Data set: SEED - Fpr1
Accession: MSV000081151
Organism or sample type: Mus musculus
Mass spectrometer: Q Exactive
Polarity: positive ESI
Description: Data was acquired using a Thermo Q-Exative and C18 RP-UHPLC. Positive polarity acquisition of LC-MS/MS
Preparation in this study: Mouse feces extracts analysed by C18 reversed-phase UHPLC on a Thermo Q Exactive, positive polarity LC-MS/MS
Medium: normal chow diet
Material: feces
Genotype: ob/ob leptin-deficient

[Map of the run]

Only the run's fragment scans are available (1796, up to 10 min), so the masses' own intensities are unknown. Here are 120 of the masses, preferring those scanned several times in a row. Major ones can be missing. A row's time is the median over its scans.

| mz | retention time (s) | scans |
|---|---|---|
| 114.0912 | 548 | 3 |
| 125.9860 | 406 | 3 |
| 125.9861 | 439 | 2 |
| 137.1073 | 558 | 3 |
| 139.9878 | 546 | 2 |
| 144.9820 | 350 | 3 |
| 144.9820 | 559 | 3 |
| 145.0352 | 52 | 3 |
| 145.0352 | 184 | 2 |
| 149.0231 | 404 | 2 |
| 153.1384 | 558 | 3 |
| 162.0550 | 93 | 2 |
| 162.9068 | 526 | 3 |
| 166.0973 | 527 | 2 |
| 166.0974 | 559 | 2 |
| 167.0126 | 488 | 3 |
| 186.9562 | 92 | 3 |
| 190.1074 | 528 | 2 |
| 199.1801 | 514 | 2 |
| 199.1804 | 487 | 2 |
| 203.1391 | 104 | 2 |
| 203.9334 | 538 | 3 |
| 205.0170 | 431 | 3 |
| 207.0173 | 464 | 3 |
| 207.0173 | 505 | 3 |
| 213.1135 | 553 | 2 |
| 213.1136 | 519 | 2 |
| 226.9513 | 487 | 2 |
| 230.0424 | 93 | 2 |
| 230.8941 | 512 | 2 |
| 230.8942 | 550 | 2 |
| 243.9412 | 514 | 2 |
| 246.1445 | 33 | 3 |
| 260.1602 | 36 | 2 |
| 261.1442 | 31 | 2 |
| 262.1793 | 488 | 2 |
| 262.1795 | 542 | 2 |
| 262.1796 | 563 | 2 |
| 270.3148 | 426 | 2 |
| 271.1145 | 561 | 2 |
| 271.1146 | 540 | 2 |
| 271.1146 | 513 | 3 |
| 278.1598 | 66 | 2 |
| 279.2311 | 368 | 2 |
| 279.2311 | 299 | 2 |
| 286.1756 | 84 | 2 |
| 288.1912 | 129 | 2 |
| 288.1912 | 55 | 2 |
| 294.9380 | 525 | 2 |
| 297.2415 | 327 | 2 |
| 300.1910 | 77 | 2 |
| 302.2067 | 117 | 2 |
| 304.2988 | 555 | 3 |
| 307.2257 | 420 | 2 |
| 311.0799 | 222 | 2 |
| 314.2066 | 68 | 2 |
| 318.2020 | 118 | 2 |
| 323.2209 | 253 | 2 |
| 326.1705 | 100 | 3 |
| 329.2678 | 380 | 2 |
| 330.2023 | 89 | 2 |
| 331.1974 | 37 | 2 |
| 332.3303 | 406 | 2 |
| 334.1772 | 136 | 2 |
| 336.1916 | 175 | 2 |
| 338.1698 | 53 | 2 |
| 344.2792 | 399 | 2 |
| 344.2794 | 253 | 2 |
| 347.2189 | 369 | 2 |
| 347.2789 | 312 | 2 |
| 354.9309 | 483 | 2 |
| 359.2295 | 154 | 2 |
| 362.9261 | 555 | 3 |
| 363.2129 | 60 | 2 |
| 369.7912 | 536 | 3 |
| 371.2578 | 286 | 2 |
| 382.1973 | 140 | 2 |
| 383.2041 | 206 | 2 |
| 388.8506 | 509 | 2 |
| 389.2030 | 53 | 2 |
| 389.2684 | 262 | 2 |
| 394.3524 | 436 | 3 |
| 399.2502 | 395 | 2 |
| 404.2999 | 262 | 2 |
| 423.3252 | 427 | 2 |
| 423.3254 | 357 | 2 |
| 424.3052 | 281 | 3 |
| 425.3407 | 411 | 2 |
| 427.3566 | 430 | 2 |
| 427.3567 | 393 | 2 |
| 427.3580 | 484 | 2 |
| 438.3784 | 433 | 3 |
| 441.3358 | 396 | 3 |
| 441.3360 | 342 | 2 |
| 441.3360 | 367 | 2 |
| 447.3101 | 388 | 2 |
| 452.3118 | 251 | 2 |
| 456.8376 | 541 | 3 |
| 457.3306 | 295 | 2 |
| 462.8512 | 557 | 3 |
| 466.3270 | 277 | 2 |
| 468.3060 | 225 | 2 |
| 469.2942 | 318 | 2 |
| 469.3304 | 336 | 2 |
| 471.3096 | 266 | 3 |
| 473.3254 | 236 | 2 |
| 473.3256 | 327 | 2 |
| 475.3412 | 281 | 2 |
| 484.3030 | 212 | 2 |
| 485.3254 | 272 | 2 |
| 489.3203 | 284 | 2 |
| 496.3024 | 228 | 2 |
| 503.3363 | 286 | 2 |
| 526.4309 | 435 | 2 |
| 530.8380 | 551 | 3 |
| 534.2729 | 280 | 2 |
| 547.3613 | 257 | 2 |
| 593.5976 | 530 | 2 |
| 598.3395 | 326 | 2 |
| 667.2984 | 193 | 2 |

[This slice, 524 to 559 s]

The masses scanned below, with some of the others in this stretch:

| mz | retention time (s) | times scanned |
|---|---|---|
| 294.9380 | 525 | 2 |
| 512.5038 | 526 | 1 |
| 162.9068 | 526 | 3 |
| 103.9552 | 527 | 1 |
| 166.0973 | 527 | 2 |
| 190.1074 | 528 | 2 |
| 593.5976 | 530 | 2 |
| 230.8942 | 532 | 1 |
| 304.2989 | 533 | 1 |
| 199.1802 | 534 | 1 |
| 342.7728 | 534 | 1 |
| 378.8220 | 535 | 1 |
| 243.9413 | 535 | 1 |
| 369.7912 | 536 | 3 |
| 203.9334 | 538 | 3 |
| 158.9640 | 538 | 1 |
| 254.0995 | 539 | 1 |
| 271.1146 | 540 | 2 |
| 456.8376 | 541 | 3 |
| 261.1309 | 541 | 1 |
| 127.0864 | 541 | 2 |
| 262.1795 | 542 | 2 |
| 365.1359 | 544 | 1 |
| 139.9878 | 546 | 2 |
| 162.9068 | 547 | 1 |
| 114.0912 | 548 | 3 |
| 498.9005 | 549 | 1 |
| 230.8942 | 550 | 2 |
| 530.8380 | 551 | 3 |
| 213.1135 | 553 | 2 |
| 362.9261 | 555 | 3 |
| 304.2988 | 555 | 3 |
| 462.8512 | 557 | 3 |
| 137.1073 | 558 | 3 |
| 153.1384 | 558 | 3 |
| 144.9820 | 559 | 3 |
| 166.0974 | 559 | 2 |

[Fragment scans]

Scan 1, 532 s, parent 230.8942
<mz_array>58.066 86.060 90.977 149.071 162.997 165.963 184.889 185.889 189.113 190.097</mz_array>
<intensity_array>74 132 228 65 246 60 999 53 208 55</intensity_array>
Mass differences fit CH2O2 to 184.889.

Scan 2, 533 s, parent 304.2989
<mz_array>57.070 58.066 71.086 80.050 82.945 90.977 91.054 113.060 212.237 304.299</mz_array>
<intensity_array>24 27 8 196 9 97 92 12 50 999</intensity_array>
[M]+ of C21H38N; a weak lead is Benzododecinium, CCCCCCCCCCCC[N+](C)(C)Cc1ccccc1 or something close to it. Estimated probability 0.52.
Assigned peaks:
- m/z 304.299 C21H38N+ precursor
- m/z 212.237 C14H30N+ loss of C7H8
- m/z 91.054 C7H7+
- m/z 80.050 C5H6N+
- m/z 71.086 C5H11+
- m/z 58.066 C3H8N+
- m/z 57.070 C4H9+

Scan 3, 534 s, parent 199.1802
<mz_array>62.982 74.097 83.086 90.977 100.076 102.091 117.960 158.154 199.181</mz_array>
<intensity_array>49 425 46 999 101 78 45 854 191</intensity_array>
Tentative composition C11H23N2O+. Estimated probability 0.89.
Assigned peaks:
- m/z 199.181 C11H23N2O+ precursor
- m/z 158.154 C9H20NO+ loss of C2H3N
- m/z 102.091 C5H12NO+ loss of C6H11N
- m/z 100.076 C5H10NO+ loss of C6H13N
- m/z 83.086 C6H11+ loss of C5H12N2O
- m/z 74.097 C4H12N+ loss of C7H11NO

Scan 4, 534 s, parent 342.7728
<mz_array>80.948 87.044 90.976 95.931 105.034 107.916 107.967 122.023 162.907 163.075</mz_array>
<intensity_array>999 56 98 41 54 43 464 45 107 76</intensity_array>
Reads as inorganic or metal-containing ion. Estimated probability 0.80.

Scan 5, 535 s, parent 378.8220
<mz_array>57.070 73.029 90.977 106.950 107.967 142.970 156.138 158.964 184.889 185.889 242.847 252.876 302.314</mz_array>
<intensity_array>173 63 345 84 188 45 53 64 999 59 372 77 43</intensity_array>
Reads as inorganic or metal-containing ion. Estimated probability 0.80.

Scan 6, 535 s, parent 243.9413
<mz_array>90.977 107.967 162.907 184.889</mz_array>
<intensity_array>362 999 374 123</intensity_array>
Reads as inorganic or metal-containing ion. Estimated probability 0.80.

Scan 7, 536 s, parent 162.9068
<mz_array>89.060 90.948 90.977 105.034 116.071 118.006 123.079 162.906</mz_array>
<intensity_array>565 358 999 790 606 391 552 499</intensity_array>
Reads as inorganic or metal-containing ion. A better scan would help confirm this. Estimated probability 0.77.

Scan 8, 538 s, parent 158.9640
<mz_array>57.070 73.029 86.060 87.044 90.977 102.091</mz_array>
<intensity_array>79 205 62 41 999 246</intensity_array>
Reads as salt cluster ion. A better scan would help confirm this. Estimated probability 0.78.

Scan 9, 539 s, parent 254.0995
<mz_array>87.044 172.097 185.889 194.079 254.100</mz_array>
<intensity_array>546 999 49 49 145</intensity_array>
[M+Na]+ of C10H17NO5; best candidate, uncertain: 2-[acetyl(2-acetyloxyethyl)amino]ethyl acetate, CC(=O)OCCN(CCOC(C)=O)C(C)=O. Estimated probability 0.65.
Assigned peaks:
- m/z 254.100 C10H17NNaO5+ precursor
- m/z 194.079 C8H13NNaO3+ loss of C2H4O2
- m/z 172.097 C8H14NO3+ loss of C2H3NaO2
- m/z 87.044 C4H7O2+ loss of C6H10NNaO3
Candidates for C10H17NO5 [M+Na]+, with the chance of each:
- 2-[acetyl(2-acetyloxyethyl)amino]ethyl acetate, CC(=O)OCCN(CCOC(C)=O)C(C)=O, p=65%
- none of these, p=35%

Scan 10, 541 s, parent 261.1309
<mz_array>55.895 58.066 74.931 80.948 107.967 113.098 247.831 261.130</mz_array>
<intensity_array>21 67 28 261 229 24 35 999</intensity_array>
Tentative composition C10H22NaO6+. Another ion of the same compound would help confirm this.

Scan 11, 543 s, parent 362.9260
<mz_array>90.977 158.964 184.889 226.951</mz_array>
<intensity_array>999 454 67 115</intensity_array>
Reads as salt cluster ion. Estimated probability 0.94.

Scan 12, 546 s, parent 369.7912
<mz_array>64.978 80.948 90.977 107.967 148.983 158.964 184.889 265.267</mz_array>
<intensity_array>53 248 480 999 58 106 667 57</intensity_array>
Reads as inorganic or metal-containing ion. Estimated probability 0.80.

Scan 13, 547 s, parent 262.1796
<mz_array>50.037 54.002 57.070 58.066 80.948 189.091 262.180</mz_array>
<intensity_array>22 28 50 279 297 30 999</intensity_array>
The ion is C16H24NO2+. A better scan would help confirm this. Estimated probability 0.93.
Assigned peaks:
- m/z 262.180 C16H24NO2+ precursor
- m/z 189.091 C12H13O2+ loss of C4H11N
- m/z 58.066 C3H8N+
- m/z 57.070 C4H9+

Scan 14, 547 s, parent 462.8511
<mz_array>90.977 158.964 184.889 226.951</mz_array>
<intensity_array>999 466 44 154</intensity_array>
Likely salt cluster ion: C4H8O10Cl2Na6K+. Estimated probability 0.87.

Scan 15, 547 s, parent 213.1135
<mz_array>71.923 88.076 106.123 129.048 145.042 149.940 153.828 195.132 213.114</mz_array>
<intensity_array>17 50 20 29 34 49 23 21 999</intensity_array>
Tentative composition C12H13N4+. A better scan would help confirm this.

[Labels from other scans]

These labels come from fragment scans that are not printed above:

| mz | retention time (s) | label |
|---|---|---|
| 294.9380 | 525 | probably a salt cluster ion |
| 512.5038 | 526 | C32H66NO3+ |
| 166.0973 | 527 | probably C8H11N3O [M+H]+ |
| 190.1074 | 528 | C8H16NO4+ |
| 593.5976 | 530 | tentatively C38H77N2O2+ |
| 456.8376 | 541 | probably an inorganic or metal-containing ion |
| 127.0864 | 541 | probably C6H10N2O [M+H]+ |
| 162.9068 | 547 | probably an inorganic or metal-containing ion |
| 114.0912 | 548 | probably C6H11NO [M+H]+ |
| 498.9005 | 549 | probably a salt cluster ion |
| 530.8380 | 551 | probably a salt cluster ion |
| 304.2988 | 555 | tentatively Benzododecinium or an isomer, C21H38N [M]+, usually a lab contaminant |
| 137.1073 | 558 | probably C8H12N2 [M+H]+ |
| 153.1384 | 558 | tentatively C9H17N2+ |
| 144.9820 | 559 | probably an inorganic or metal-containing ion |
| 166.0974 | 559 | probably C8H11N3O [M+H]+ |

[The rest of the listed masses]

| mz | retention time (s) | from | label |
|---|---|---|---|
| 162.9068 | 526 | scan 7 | probably an inorganic or metal-containing ion |
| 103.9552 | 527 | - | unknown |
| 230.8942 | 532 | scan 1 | unknown |
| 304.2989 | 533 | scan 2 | tentatively Benzododecinium or an isomer, C21H38N [M]+, usually a lab contaminant |
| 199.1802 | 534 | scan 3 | tentatively C11H23N2O+ |
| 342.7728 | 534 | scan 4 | probably an inorganic or metal-containing ion |
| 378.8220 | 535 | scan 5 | probably an inorganic or metal-containing ion |
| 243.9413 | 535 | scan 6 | probably an inorganic or metal-containing ion |
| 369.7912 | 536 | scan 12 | probably an inorganic or metal-containing ion |
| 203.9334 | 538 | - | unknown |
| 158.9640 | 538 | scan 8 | probably a salt cluster ion |
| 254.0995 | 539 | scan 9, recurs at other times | tentatively 2-[acetyl(2-acetyloxyethyl)amino]ethyl acetate, C10H17NO5 [M+Na]+, usually a lab contaminant (perhaps background, or a peak's tail) |
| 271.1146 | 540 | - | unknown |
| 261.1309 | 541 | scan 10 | tentatively C10H22NaO6+ |
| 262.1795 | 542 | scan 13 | probably C16H24NO2+ |
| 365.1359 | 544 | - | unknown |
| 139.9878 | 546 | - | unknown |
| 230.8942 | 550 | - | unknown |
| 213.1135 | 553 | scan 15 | tentatively C12H13N4+ |
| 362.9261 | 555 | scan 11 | probably a salt cluster ion |
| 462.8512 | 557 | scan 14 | probably a salt cluster ion |